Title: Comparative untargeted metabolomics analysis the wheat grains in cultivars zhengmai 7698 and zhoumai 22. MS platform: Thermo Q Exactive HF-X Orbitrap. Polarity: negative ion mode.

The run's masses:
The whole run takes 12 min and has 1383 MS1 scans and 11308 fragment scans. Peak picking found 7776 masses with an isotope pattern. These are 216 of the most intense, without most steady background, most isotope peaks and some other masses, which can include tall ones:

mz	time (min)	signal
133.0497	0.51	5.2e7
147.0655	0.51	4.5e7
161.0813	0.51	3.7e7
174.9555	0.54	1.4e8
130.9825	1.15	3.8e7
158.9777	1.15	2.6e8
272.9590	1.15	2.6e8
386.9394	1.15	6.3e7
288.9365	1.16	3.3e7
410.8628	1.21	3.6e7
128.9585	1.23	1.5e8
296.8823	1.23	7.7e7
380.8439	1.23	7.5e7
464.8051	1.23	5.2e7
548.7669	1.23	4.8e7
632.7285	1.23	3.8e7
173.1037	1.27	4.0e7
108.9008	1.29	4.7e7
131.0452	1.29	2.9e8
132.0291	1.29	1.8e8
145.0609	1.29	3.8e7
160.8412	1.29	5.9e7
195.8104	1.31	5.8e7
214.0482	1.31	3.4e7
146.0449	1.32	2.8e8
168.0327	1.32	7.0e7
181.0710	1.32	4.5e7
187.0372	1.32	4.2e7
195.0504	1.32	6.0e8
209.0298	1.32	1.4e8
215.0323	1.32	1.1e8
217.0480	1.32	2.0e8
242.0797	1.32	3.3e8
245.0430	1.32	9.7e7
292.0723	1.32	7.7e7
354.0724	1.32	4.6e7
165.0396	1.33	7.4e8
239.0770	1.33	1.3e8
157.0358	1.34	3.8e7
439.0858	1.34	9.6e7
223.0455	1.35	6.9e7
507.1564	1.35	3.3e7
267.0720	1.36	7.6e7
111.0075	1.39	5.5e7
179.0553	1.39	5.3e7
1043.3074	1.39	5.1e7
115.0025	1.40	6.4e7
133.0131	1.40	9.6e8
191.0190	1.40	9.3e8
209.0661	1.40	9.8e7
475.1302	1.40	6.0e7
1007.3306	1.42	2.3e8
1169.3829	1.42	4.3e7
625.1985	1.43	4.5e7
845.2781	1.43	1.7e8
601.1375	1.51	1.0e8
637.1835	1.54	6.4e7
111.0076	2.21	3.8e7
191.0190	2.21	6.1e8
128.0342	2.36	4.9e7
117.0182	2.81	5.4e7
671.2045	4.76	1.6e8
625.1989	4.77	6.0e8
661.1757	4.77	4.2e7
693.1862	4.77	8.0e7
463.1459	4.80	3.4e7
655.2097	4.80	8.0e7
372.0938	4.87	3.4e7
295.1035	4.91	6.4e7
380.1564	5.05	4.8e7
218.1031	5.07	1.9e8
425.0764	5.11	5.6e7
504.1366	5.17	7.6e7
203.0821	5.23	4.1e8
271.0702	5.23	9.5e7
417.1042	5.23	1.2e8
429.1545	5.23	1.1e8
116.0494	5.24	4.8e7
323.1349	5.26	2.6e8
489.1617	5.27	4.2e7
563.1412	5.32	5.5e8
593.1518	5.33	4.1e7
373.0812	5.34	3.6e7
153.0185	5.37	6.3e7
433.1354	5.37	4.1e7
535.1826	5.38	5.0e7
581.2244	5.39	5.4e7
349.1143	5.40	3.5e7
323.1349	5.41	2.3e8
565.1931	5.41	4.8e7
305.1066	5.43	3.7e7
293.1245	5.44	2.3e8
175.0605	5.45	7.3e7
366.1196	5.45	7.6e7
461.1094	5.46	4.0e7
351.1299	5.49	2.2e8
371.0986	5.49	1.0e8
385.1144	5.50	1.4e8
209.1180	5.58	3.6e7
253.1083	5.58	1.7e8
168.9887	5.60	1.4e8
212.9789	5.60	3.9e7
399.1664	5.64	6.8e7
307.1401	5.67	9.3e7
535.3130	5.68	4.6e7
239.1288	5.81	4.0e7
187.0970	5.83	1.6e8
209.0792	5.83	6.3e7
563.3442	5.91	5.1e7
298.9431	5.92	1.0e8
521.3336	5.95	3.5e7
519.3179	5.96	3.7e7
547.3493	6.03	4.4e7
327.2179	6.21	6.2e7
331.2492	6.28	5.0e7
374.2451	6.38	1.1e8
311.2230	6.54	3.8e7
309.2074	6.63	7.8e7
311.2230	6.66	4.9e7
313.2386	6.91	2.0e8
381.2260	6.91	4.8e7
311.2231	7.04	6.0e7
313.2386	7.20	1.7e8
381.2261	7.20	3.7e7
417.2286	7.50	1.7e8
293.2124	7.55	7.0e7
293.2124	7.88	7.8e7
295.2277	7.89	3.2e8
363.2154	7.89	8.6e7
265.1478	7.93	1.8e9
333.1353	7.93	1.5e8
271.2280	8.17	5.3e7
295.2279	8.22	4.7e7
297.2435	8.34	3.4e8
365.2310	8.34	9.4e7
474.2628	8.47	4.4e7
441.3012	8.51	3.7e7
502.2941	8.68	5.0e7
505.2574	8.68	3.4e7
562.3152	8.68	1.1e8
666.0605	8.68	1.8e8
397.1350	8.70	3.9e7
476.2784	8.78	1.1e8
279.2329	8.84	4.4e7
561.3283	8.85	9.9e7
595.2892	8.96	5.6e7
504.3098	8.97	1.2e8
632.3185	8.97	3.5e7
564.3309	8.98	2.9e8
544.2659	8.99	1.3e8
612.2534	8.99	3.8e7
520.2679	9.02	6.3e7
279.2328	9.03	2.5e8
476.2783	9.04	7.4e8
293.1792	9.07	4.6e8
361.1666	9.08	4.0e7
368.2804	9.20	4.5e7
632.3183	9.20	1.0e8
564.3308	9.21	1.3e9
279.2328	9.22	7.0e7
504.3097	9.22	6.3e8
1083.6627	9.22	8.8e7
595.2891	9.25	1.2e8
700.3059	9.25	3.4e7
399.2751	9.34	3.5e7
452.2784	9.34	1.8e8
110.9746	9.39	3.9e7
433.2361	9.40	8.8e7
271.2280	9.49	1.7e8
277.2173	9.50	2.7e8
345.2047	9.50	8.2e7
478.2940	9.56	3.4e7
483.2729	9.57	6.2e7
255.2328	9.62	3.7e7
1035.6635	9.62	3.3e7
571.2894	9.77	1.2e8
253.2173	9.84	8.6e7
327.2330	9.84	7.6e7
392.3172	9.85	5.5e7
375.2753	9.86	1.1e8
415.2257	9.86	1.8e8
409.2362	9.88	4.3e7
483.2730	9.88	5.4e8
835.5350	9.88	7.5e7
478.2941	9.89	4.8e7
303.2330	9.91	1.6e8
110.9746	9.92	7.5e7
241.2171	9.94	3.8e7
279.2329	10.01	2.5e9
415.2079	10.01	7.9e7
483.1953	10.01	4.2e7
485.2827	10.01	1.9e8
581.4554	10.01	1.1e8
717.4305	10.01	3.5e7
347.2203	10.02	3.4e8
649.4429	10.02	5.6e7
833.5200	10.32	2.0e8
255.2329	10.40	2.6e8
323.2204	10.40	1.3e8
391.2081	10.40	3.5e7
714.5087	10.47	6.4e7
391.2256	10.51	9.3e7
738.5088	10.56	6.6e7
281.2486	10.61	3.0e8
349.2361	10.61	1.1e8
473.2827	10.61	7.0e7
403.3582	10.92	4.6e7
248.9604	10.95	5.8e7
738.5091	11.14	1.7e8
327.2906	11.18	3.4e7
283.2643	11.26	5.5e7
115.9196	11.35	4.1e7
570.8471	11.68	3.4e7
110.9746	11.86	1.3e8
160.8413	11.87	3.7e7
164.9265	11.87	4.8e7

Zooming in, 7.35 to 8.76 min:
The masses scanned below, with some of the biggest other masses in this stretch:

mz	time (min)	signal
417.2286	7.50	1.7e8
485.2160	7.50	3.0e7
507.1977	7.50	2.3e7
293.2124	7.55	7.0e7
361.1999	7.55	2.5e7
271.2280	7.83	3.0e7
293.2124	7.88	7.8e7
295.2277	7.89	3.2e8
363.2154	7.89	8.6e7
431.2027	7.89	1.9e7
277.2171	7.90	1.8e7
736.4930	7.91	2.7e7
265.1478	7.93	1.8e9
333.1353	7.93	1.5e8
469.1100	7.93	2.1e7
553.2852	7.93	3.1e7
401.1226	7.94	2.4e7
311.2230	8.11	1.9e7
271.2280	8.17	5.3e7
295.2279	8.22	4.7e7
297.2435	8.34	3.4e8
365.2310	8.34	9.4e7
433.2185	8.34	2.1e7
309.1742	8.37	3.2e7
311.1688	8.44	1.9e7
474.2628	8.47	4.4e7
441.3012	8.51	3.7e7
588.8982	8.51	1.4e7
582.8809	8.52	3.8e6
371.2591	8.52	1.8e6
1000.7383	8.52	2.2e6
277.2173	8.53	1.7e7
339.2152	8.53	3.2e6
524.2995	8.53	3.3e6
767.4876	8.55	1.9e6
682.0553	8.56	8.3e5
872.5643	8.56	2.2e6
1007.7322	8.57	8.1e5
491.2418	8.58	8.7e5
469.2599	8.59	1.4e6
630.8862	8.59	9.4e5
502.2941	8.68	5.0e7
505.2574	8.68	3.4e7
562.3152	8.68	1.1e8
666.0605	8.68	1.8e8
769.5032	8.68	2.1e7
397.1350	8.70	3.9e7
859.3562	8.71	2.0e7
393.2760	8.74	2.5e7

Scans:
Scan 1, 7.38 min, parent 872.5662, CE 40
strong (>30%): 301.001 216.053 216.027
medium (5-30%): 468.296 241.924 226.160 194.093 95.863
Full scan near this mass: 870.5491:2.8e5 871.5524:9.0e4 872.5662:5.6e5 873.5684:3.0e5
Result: Tentatively the lipid PS 38:3 (C44H80NO10P, [M+CH3COO]-). (p = 0.63).
Annotated peaks: 194.093 C7H17NO3P-; 216.027 C4H11NO7P-; 216.053 C9H13O4P-•

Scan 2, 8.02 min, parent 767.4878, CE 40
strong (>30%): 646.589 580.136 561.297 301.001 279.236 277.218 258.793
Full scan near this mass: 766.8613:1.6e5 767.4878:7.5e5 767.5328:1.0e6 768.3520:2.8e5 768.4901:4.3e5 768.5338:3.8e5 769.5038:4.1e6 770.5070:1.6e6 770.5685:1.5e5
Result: Tentative composition C42H72O10P-. Some main peaks are unassigned, so the spectrum may be mixed. The spectrum may be mixed.

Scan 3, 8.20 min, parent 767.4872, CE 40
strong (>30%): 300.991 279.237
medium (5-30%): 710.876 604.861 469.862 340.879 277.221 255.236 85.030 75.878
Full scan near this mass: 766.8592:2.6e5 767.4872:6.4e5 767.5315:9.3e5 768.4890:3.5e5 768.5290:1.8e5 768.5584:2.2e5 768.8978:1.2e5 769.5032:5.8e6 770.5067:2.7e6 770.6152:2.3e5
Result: Tentative composition C42H72O10P-. Some main peaks are unassigned, so the spectrum may be mixed. The spectrum may be mixed.

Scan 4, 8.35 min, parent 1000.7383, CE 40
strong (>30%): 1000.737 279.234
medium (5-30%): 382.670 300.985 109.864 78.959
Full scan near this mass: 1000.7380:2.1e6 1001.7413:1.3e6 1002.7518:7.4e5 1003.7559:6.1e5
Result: C59H103NO9P-; most likely C59H104NO9P as [M-H]-. No structure assigned.

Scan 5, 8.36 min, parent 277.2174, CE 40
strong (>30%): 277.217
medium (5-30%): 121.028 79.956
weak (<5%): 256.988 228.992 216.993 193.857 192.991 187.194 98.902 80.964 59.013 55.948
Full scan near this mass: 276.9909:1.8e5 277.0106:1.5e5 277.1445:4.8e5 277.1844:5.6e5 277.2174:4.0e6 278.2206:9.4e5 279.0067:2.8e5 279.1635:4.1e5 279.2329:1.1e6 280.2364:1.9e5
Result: Tentative composition C18H29O2-. A better scan would help confirm this.

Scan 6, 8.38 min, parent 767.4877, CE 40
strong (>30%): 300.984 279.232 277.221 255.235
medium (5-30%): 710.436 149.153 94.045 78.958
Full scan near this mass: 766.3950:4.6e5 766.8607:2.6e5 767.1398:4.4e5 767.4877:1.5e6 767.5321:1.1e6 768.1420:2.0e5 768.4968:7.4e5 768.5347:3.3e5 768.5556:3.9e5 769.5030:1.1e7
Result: Tentative composition C42H72O10P-. Some main peaks are unassigned, so the spectrum may be mixed. The spectrum may be mixed.

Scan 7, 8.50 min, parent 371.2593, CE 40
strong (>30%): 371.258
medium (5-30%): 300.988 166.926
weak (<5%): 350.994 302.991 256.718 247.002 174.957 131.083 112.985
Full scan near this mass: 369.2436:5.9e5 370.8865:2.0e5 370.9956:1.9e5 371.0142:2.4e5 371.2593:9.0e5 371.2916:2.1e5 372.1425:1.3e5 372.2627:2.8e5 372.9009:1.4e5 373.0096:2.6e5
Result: Tentative composition C24H35O3-.

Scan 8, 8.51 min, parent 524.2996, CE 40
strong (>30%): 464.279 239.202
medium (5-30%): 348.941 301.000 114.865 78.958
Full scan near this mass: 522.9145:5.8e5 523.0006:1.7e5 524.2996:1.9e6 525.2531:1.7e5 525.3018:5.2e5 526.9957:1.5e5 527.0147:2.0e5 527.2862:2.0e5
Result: Composition C24H47NO9P-; not identified further.

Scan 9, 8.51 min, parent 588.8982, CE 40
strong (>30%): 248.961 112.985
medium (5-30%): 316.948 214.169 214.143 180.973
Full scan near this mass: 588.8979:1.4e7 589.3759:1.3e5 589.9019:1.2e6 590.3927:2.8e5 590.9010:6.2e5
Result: Likely inorganic or metal-containing ion. (p = 0.80)

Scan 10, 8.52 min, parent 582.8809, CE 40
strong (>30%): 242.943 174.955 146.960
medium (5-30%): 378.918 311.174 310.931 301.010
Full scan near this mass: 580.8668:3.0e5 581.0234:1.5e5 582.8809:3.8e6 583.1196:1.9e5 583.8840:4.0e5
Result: Likely inorganic or metal-containing ion. (p = 0.80)

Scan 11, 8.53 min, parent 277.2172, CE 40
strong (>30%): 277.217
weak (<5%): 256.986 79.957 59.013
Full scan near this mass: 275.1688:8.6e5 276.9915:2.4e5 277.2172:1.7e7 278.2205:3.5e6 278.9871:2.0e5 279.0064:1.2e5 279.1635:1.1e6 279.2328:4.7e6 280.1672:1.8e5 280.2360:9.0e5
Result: Composition C18H29O2-; not identified further. Possibly formed in the source.

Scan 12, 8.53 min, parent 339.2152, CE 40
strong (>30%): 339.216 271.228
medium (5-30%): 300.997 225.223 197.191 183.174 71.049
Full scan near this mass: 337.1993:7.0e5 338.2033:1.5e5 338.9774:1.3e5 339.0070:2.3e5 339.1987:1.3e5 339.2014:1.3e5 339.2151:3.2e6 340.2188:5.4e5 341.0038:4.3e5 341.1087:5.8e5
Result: Tentative composition C17H32NaO5-. This ion alone may not settle the call.

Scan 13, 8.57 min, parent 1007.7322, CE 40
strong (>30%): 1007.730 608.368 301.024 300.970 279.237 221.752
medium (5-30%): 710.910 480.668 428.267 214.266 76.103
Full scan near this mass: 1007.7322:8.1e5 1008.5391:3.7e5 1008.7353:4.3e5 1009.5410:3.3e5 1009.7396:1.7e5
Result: Tentative composition C58H104O11P-. A better scan would help confirm this. Some main peaks are unassigned, so the spectrum may be mixed.

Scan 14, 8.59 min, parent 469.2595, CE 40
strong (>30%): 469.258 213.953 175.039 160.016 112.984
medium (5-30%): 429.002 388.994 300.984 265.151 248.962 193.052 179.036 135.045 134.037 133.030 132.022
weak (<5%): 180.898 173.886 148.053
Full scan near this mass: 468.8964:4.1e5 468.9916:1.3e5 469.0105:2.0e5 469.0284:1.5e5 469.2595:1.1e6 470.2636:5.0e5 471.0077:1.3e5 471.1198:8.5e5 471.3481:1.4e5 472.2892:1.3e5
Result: Tentative composition C28H37O6-. (p = 0.64).
Annotated peaks: 133.030 C8H5O2-; 134.037 C8H6O2-•; 135.045 C8H7O2-; 175.039 C10H7O3-; 469.258 C28H37O6- precursor

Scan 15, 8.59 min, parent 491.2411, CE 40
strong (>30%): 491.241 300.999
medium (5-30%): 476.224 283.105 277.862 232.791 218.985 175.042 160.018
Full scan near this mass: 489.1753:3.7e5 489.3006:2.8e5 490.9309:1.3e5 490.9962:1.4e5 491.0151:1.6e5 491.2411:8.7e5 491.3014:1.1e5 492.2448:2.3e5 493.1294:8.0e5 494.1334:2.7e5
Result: Tentative composition C23H40O9P-. This ion alone may not settle the call.

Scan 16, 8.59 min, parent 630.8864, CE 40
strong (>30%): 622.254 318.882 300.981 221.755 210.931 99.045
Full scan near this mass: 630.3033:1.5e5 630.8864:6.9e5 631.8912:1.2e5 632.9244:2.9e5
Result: Likely inorganic or metal-containing ion. (p = 0.65)

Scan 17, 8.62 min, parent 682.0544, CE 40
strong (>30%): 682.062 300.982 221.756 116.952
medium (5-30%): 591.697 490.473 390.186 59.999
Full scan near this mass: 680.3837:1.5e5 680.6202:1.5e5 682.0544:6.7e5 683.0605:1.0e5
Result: Likely inorganic or metal-containing ion. (p = 0.65)

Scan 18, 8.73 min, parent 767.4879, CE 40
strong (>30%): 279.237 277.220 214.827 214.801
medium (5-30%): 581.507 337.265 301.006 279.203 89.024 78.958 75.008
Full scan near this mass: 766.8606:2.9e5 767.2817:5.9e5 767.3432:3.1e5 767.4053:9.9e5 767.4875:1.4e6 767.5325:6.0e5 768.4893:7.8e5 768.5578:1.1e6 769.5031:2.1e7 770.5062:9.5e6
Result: Tentative composition C42H72O10P-. Some main peaks are unassigned, so the spectrum may be mixed. The spectrum may be mixed.

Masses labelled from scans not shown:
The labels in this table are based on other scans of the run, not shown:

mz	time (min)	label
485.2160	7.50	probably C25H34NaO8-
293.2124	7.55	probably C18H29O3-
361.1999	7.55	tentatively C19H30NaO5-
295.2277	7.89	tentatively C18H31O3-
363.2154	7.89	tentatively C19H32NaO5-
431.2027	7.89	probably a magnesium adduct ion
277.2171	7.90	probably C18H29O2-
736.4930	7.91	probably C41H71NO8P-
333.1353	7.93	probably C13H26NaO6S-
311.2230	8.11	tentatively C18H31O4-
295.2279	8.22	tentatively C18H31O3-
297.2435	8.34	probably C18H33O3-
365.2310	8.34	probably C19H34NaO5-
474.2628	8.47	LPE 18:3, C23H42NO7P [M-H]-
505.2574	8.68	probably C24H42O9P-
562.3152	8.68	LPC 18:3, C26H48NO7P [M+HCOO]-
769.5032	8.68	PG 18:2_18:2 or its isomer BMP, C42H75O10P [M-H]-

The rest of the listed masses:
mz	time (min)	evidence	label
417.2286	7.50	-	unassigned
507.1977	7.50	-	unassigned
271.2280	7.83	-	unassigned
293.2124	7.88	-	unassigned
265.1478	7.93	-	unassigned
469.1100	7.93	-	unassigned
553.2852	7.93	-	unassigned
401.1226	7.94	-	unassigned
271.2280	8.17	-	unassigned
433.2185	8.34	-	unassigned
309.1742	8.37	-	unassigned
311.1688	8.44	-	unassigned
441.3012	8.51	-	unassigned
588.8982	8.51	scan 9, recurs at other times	probably an inorganic or metal-containing ion (perhaps background, or a peak's tail)
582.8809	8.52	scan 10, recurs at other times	probably an inorganic or metal-containing ion (perhaps background, or a peak's tail)
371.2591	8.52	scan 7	tentatively C24H35O3-
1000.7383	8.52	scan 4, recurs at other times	probably C59H104NO9P [M-H]- (perhaps background, or a peak's tail)
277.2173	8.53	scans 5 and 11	tentatively C18H29O2-
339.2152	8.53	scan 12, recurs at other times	tentatively C17H32NaO5- (perhaps background, or a peak's tail)
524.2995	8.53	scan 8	probably C24H47NO9P-
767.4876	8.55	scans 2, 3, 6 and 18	tentatively C42H72O10P- (the spectrum may be mixed)
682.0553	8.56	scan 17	probably an inorganic or metal-containing ion
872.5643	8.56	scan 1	tentatively PS 38:3, C44H80NO10P [M+CH3COO]-
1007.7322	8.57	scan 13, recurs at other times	tentatively C58H104O11P- (the spectrum may be mixed) (perhaps background, or a peak's tail)
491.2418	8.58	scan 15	tentatively C23H40O9P-
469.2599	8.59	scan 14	tentatively C28H37O6-
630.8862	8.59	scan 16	probably an inorganic or metal-containing ion
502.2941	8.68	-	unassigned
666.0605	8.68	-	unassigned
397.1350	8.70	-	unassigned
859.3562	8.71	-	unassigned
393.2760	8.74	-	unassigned